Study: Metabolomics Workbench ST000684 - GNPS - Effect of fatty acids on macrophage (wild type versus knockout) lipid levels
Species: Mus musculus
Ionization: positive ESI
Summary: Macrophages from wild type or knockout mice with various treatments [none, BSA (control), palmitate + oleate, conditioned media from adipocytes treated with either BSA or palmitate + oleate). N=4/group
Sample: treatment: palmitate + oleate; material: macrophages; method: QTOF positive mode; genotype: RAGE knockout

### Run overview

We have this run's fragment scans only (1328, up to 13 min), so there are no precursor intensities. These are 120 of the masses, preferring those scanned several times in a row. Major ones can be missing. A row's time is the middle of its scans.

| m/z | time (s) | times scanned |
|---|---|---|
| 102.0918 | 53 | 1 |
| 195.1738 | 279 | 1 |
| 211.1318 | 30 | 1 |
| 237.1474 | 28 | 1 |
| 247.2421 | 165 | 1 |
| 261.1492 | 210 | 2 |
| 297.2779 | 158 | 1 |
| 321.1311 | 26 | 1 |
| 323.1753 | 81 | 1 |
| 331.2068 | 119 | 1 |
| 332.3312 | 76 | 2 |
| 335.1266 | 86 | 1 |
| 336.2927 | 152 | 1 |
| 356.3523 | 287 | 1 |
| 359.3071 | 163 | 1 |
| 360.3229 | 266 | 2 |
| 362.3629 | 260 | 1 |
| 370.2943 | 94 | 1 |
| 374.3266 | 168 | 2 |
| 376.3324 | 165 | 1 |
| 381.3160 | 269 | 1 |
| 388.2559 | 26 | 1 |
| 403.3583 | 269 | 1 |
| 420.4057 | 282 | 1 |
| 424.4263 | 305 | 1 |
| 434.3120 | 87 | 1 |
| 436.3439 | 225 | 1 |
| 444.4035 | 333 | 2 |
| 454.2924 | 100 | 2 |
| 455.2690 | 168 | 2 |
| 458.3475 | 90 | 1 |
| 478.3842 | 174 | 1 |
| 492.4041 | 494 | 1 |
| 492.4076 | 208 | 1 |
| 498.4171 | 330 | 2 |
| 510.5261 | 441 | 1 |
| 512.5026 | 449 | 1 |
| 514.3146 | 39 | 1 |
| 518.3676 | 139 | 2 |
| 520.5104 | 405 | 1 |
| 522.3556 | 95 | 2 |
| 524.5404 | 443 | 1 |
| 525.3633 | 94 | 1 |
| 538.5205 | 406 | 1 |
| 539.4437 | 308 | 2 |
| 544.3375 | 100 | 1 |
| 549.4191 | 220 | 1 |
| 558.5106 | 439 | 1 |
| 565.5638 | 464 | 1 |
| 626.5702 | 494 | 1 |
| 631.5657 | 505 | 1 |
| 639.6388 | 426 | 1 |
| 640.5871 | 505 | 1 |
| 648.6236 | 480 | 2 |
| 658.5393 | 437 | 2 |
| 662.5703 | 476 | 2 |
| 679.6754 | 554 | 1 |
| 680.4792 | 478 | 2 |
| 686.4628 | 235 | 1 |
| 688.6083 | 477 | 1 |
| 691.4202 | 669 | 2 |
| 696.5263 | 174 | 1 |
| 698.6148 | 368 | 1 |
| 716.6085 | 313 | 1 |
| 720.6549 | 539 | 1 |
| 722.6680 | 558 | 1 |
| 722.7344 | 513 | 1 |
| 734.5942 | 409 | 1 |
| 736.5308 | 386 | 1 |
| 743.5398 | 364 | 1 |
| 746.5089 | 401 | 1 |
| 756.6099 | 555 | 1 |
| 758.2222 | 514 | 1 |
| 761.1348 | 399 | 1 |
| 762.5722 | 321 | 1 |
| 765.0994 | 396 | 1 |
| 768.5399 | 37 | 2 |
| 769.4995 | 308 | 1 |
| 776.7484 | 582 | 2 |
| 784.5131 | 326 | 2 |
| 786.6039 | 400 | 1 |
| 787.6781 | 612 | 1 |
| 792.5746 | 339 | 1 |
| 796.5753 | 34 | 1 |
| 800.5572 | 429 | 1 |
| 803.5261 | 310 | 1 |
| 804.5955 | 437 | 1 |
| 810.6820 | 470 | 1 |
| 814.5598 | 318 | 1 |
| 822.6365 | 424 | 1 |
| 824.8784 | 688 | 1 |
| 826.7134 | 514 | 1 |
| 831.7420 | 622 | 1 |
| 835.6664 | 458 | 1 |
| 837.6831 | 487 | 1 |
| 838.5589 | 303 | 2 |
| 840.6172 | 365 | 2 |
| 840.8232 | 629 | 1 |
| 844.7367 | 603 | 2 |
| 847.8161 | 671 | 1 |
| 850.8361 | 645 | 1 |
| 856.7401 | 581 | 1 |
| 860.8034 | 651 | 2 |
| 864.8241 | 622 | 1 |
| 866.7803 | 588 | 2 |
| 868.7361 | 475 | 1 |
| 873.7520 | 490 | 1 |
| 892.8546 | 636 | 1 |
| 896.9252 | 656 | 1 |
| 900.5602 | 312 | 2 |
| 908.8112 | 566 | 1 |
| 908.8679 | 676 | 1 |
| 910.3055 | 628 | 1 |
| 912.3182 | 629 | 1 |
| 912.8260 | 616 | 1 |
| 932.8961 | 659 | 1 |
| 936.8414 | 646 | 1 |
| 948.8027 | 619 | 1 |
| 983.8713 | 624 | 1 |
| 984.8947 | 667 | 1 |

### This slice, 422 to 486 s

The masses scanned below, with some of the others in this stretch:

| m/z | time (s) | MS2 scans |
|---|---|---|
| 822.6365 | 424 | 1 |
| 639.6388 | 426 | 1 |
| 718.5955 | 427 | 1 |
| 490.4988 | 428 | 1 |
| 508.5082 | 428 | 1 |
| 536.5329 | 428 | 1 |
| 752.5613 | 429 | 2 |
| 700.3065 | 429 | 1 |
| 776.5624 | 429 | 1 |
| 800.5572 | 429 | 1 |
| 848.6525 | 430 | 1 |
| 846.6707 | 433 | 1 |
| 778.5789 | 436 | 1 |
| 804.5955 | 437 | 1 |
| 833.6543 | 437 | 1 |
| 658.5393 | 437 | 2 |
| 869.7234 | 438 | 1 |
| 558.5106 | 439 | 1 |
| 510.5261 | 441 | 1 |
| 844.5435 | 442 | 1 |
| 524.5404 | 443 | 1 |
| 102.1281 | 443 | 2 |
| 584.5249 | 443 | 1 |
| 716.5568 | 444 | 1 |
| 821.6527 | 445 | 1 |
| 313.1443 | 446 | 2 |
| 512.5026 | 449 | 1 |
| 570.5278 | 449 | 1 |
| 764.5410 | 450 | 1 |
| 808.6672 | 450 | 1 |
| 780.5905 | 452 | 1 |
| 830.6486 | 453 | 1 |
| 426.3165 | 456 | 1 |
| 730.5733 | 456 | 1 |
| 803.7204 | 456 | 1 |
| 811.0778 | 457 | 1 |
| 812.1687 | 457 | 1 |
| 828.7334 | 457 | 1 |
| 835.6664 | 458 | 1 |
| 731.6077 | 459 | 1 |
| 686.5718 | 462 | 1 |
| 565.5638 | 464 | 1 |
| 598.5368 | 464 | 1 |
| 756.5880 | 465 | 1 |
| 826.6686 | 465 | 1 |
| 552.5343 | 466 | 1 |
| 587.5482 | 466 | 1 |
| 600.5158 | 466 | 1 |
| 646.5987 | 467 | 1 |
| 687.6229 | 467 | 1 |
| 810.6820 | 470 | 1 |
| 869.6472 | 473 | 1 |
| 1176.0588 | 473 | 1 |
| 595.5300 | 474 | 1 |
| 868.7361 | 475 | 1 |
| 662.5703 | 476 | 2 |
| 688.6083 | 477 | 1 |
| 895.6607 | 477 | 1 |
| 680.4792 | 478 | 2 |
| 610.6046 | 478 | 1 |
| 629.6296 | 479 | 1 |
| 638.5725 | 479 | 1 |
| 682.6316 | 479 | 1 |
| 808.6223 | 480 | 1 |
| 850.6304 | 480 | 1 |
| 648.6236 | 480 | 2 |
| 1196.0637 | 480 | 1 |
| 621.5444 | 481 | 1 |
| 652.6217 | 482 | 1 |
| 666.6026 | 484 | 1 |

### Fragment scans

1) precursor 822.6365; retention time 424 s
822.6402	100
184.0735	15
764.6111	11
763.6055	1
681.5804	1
Ion C48H89NO7P+, likely [M+H]+ of C48H88NO7P; structure open.
Annotated peaks:
  184.0735 C5H15NO4P+
  764.6111 C46H85O6P+•
  822.6402 C48H89NO7P+ precursor

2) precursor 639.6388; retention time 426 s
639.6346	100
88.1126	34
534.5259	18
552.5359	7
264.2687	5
Small ions: 88.1126 C5H14N+. Candidate ion formulas, none certain: C40H83N2O3+ 0.45. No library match.

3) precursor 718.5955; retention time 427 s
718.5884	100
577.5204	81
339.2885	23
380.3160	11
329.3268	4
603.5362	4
Candidate ion formulas, none certain: C44H80NO6+ 0.69. Under C44H80NO6+: peaks explained: 603.5362 C39H71O4+, 577.5204 C37H69O4+, 380.3160 C23H42NO3+, 339.2885 C21H39O3+. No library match.

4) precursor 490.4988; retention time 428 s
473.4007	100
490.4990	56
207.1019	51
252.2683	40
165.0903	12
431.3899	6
Best ion formula, uncertain: C33H64NO+. Another ion of the same compound would help confirm this. Some main peaks are unassigned, so the spectrum may be mixed.

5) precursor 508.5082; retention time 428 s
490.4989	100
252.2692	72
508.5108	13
Ion C33H66NO2+, likely [M+H]+ of C33H65NO2; structure open. A better scan would help confirm this.
Candidates for C33H65NO2 [M+H]+, with the chance of each:
  N-[(E,2R)-2-hydroxyheptadec-3-enyl]hexadecanamide, CCCCCCCCCCCCCC=CC(O)CNC(=O)CCCCCCCCCCCCCCC, p=36%
  none of these, p=64%
Annotated peaks:
  252.2692 C17H34N+
  490.4989 C33H64NO+ (loss of H2O)
  508.5108 C33H66NO2+ precursor

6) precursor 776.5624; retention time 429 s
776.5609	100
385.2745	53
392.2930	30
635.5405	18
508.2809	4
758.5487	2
Tentatively the lipid PE O-40:7 (C45H78NO7P, [M+H]+).
Annotated peaks:
  385.2745 C25H37O3+
  508.2809 C27H43NO6P+
  635.5405 C43H71O3+
  758.5487 C45H77NO6P+ (loss of H2O)
  776.5609 C45H79NO7P+ precursor

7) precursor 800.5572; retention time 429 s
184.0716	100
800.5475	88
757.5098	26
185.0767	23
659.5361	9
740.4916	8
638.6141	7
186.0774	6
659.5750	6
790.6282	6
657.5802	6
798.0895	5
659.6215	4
Composition C45H80NNaO7P+; not identified further. Class: Glycerophospholipids. Another ion of the same compound would help confirm this.
Annotated peaks:
  659.5361 C43H72NaO3+
  757.5098 C43H75NaO7P+ (loss of C2H5N)
  800.5475 C45H80NNaO7P+ precursor

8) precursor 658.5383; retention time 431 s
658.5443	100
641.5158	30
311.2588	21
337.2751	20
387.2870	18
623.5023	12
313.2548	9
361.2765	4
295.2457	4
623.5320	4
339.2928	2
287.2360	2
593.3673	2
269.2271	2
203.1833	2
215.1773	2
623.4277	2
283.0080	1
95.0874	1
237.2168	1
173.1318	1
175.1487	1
[M+NH4]+ of DG 38:6, C41H68O5 (rule-based lipid annotation).
Annotated peaks:
  173.1318 C13H17+
  175.1487 C13H19+
  269.2271 C20H29+
  287.2360 C20H31O+
  311.2588 C19H35O3+
  337.2751 C21H37O3+
  361.2765 C26H35N+•
  387.2870 C25H39O3+
  623.5023 C41H67O4+ (loss of H2O + NH3)
  641.5158 C41H69O5+ (loss of NH3)
  658.5443 C41H72NO5+ precursor

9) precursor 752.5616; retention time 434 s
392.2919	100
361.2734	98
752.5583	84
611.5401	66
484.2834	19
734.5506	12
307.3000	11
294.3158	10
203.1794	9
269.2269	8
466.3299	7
[M+H]+ of PE O-38:5, C43H78NO7P.
Annotated peaks:
  203.1794 C15H23+
  269.2269 C20H29+
  294.3158 C20H40N+
  307.3000 C21H39O+
  361.2734 C23H37O3+
  466.3299 C23H49NO6P+
  484.2834 C25H43NO6P+
  611.5401 C41H71O3+
  734.5506 C43H77NO6P+ (loss of H2O)
  752.5583 C43H79NO7P+ precursor

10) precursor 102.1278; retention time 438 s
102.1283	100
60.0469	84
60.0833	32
Best ion formula, uncertain: C6H16N+.

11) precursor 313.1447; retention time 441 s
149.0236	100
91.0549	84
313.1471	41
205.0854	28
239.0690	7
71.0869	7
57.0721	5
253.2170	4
[M+H]+ of C19H20O4; probably Benzyl butyl phthalate, CCCCOC(=O)c1ccccc1C(=O)OCc1ccccc1 or a near isomer.
Candidates for C19H20O4 [M+H]+, with the chance of each:
  Benzyl butyl phthalate, CCCCOC(=O)c1ccccc1C(=O)OCc1ccccc1, p=45%
  none of these, p=55%
Annotated peaks:
  91.0549 C7H7+
  149.0236 C8H5O3+
  205.0854 C12H13O3+
  239.0690 C15H11O3+ (loss of C4H10O)
  313.1471 C19H21O4+ precursor

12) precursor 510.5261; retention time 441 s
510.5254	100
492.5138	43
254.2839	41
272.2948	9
Ion C33H68NO2+, likely [M+H]+ of C33H67NO2; structure open.
Candidates for C33H67NO2 [M+H]+, with the chance of each:
  N-[(2R)-2-hydroxyheptadecyl]hexadecanamide, CCCCCCCCCCCCCCCC(=O)NCC(O)CCCCCCCCCCCCCCC, p=18%
  CCCCCCCCCCCCCCCC(=O)NC(C)C(O)CCCCCCCCCCCCCC (in silico), p=10%
  none of these, p=72%
Annotated peaks:
  254.2839 C17H36N+
  272.2948 C17H38NO+
  492.5138 C33H66NO+ (loss of H2O)
  510.5254 C33H68NO2+ precursor

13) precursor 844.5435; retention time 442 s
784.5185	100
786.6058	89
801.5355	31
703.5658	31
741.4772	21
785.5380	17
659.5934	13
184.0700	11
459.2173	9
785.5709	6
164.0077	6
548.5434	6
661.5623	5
Precursor loses HNCO to 801.5355, C2H4O2 to 784.5185. No confident formula. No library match.

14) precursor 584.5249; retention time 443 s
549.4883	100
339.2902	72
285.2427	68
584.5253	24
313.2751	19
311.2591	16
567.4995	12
Lipid: DG 14:0_18:1 (C35H66O5, [M+NH4]+).
Annotated peaks:
  285.2427 C17H33O3+
  311.2591 C19H35O3+
  313.2751 C19H37O3+
  339.2902 C21H39O3+
  549.4883 C35H65O4+ (loss of H2O + NH3)
  567.4995 C35H67O5+ (loss of NH3)
  584.5253 C35H70NO5+ precursor

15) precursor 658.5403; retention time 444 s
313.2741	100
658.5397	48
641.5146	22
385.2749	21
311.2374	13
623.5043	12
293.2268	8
The fragments point to diacylglycerol: DG 16:0_22:6, C41H68O5, [M+NH4]+.
Annotated peaks:
  293.2268 C22H29+
  311.2374 C22H31O+
  313.2741 C19H37O3+
  385.2749 C25H37O3+
  623.5043 C41H67O4+ (loss of H2O + NH3)
  641.5146 C41H69O5+ (loss of NH3)
  658.5397 C41H72NO5+ precursor

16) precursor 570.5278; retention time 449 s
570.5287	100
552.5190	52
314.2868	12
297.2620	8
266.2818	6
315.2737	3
Precursor loses H2O to 552.5190. Candidate ion formulas, none certain: C35H72NO2S+ 0.20. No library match.

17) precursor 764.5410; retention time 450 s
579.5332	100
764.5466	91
[M+H]+ of PS 34:0, C40H78NO10P (rule-based lipid annotation).
Annotated peaks:
  579.5332 C37H71O4+
  764.5466 C40H79NO10P+ precursor

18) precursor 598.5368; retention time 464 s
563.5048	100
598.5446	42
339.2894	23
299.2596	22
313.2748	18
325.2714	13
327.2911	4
Ion C36H72NO5+, likely [M+NH4]+ of C36H68O5; structure open.
Annotated peaks:
  299.2596 C18H35O3+
  313.2748 C19H37O3+
  325.2714 C20H37O3+
  327.2911 C20H39O3+
  339.2894 C21H39O3+
  563.5048 C36H67O4+ (loss of H2O + NH3)
  598.5446 C36H72NO5+ precursor

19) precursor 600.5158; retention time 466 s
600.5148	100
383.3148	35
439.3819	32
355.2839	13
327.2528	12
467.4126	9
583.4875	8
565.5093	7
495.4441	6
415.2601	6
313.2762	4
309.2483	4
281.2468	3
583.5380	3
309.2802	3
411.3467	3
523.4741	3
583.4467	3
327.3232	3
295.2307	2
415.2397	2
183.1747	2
Composition C35H70NO6+; not identified further.
Annotated peaks:
  183.1747 C12H23O+
  281.2468 C18H33O2+
  309.2802 C20H37O2+
  313.2762 C22H35N+•
  327.2528 C19H35O4+
  355.2839 C21H39O4+
  383.3148 C23H43O4+
  411.3467 C25H47O4+
  523.4741 C33H63O4+ (loss of C2H7NO2)
  600.5148 C35H70NO6+ precursor

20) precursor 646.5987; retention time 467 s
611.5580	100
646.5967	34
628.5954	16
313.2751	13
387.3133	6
Ion C38H80NO6+, likely [M+NH4]+ of C38H76O6; structure open.
Candidates for C38H76O6 [M+NH4]+, with the chance of each:
  CCCCCCCCCCCCCCCCOCC(O)COCC(O)COC(=O)CCCCCCCCCCCCCCC (in silico), p=10%
  CCCCCCCCCCCCCCCCOCC(COCC(O)CO)OC(=O)CCCCCCCCCCCCCCC (in silico), p=4%
  none of these, p=86%
Annotated peaks:
  313.2751 C19H37O3+
  611.5580 C38H75O5+ (loss of H2O + NH3)
  646.5967 C38H80NO6+ precursor

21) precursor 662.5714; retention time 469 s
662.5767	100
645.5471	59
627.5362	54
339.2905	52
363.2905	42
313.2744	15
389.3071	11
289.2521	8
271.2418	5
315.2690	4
[M+NH4]+ of DG 18:1_20:3, C41H72O5 (rule-based lipid annotation). Chain lengths come from the fragments; sn-positions and double-bond positions are open.
Annotated peaks:
  271.2418 C20H31+
  289.2521 C20H33O+
  313.2744 C19H37O3+
  315.2690 C22H35O+
  339.2905 C21H39O3+
  363.2905 C23H39O3+
  389.3071 C25H41O3+
  627.5362 C41H71O4+ (loss of H2O + NH3)
  645.5471 C41H73O5+ (loss of NH3)
  662.5767 C41H76NO5+ precursor

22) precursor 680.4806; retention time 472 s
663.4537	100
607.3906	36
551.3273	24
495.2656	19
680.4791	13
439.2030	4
[M+NH4]+ of C42H63O4P; best candidate, uncertain: Tris(2,4-di-tert-butylphenyl)phosphate, CC(C)(C)c1ccc(OP(=O)(Oc2ccc(C(C)(C)C)cc2C(C)(C)C)Oc2ccc(C(C)(C)C)cc2C(C)(C)C)c(C(C)(C)C)c1. Class: Organic phosphoric acids and derivatives.
Candidates for C42H63O4P [M+NH4]+, with the chance of each:
  Tris(2,4-di-tert-butylphenyl)phosphate, CC(C)(C)c1ccc(OP(=O)(Oc2ccc(C(C)(C)C)cc2C(C)(C)C)Oc2ccc(C(C)(C)C)cc2C(C)(C)C)c(C(C)(C)C)c1, p=50%
  tris(3,5-ditert-butylphenyl) phosphate, CC(C)(C)c1cc(OP(=O)(Oc2cc(C(C)(C)C)cc(C(C)(C)C)c2)Oc2cc(C(C)(C)C)cc(C(C)(C)C)c2)cc(C(C)(C)C)c1, p=4%
  none of these, p=46%
Annotated peaks:
  439.2030 C26H32O4P+
  495.2656 C30H40O4P+
  551.3273 C34H48O4P+
  607.3906 C38H56O4P+ (loss of C4H11N)
  663.4537 C42H64O4P+ (loss of NH3)
  680.4791 C42H67NO4P+ precursor

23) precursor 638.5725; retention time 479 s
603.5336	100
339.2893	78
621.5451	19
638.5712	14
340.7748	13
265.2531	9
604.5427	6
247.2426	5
Level 3: DG 18:1_18:1 | C39H72O5 | [M+NH4]+. Double-bond positions are not determined.
Annotated peaks:
  247.2426 C18H31+
  265.2531 C18H33O+
  339.2893 C21H39O3+
  603.5336 C39H71O4+ (loss of H2O + NH3)
  621.5451 C39H73O5+ (loss of NH3)
  638.5712 C39H76NO5+ precursor

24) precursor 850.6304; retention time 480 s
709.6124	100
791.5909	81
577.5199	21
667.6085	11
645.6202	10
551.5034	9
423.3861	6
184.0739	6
Formula only (level 4): ion C49H89NO8P+; adduct uncertain.
Annotated peaks:
  184.0739 C5H15NO4P+
  551.5034 C35H67O4+
  577.5199 C37H69O4+
  645.6202 C43H81O3+
  709.6124 C47H81O4+
  791.5909 C47H84O7P+ (loss of C2H5NO)

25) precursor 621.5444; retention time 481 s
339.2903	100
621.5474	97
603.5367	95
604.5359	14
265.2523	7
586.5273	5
Elutes with scan 23, and together they fit one molecule, C39H72O5, as [M+NH4]+ there and [M+H]+ here. So this ion is probably C39H73O5+.
Annotated peaks:
  265.2523 C18H33O+
  339.2903 C21H39O3+
  603.5367 C39H71O4+ (loss of H2O)
  621.5474 C39H73O5+ precursor

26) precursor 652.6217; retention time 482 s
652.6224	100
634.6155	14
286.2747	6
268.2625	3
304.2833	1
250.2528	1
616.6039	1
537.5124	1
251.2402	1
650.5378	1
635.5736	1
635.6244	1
Ion C41H82NO4+, likely [M+H]+ of C41H81NO4; structure open.
Annotated peaks:
  250.2528 C17H32N+
  268.2625 C17H34NO+
  286.2747 C17H36NO2+
  304.2833 C17H38NO3+
  616.6039 C41H78NO2+ (loss of 2 H2O)
  634.6155 C41H80NO3+ (loss of H2O)
  652.6224 C41H82NO4+ precursor

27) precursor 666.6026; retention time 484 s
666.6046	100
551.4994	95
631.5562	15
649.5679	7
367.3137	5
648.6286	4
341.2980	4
Best ion formula, uncertain: C41H80NO5+.
Annotated peaks:
  551.4994 C35H67O4+
  666.6046 C41H80NO5+ precursor

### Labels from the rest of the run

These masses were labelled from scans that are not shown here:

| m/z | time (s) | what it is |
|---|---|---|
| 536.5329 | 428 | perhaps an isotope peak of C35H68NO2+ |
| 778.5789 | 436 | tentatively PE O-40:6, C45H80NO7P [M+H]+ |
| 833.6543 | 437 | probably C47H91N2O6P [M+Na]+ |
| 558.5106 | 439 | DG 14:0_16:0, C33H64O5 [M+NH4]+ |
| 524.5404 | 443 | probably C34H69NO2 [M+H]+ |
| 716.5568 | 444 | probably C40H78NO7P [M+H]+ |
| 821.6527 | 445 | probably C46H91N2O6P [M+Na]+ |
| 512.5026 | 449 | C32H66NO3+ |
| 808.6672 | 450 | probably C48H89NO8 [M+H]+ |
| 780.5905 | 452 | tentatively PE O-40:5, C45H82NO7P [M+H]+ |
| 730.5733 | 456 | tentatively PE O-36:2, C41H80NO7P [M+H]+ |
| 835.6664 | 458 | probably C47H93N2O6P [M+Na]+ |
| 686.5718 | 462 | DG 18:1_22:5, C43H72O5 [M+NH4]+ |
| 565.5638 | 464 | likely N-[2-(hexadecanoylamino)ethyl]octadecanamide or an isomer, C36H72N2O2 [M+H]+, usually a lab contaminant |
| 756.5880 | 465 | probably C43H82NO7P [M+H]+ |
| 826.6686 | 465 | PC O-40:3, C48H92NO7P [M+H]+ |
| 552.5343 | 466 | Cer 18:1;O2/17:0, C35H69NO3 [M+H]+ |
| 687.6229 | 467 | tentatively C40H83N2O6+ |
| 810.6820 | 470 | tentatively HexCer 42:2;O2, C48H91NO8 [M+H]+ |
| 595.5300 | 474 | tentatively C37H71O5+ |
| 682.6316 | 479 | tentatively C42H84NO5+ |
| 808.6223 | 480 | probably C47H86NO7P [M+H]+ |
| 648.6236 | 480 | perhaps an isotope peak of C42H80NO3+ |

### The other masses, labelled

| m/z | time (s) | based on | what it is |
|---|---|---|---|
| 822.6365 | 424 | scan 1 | probably C48H88NO7P [M+H]+ |
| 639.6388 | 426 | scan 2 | unknown |
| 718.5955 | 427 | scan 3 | unknown |
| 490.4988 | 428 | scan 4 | tentatively C33H64NO+ (the spectrum may be mixed) |
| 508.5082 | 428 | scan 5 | probably C33H65NO2 [M+H]+ |
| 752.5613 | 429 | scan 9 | PE O-38:5, C43H78NO7P [M+H]+ |
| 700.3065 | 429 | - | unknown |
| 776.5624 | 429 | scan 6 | tentatively PE O-40:7, C45H78NO7P [M+H]+ |
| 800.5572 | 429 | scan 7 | probably C45H80NNaO7P+ |
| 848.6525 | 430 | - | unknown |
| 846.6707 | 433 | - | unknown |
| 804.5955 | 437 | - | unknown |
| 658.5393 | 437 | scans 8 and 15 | DG 38:6, C41H68O5 [M+NH4]+ |
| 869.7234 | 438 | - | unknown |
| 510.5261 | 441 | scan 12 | probably C33H67NO2 [M+H]+ |
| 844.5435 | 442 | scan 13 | unknown |
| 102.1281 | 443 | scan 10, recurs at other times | tentatively C6H16N+ (perhaps background, or a peak's tail) |
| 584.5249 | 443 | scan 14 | DG 14:0_18:1, C35H66O5 [M+NH4]+ |
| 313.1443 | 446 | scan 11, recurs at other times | likely Benzyl butyl phthalate or an isomer, C19H20O4 [M+H]+, usually a lab contaminant (perhaps background, or a peak's tail) |
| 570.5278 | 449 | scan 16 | unknown |
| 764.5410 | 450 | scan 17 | PS 34:0, C40H78NO10P [M+H]+ |
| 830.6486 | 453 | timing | probably [M+Na]+ of the molecule that gives 808.6672 (C48H89NO8) |
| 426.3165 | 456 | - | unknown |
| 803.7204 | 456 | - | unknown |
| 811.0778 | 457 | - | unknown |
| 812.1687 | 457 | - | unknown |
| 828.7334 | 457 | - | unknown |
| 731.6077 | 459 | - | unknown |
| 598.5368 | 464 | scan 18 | probably C36H68O5 [M+NH4]+ |
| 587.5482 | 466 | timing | probably [M+Na]+ of the molecule that gives 565.5638 (likely N-[2-(hexadecanoylamino)ethyl]octadecanamide or an isomer), usually a lab contaminant |
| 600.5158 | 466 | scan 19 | C35H70NO6+ |
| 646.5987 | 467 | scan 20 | probably C38H76O6 [M+NH4]+ |
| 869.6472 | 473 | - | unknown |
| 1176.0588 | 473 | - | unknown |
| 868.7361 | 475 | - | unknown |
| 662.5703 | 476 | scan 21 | DG 18:1_20:3, C41H72O5 [M+NH4]+ |
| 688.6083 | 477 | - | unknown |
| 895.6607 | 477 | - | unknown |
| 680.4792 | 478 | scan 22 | tentatively Tris(2,4-di-tert-butylphenyl)phosphate, C42H63O4P [M+NH4]+, usually a lab contaminant |
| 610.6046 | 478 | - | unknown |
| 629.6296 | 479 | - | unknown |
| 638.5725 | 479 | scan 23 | DG 18:1_18:1, C39H72O5 [M+NH4]+ |
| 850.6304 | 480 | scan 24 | C49H89NO8P+ |
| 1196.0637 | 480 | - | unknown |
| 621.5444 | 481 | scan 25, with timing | probably [M+H]+ of the molecule that gives 638.5725 (DG 18:1_18:1) |
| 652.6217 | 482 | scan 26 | probably C41H81NO4 [M+H]+ |
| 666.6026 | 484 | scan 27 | tentatively C41H80NO5+ |

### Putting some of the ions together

- At 450 s, 2 masses probably come from one molecule, C48H89NO8: 808.6672 [M+H]+ and 830.6486 [M+Na]+.
- At 464 s, 2 masses probably come from one molecule, likely N-[2-(hexadecanoylamino)ethyl]octadecanamide or an isomer (C36H72N2O2), usually a lab contaminant: 565.5638 [M+H]+ and 587.5482 [M+Na]+.
- At 479 s, 2 masses probably come from one molecule, DG 18:1_18:1 (C39H72O5): 638.5725 [M+NH4]+ and 621.5444 [M+H]+.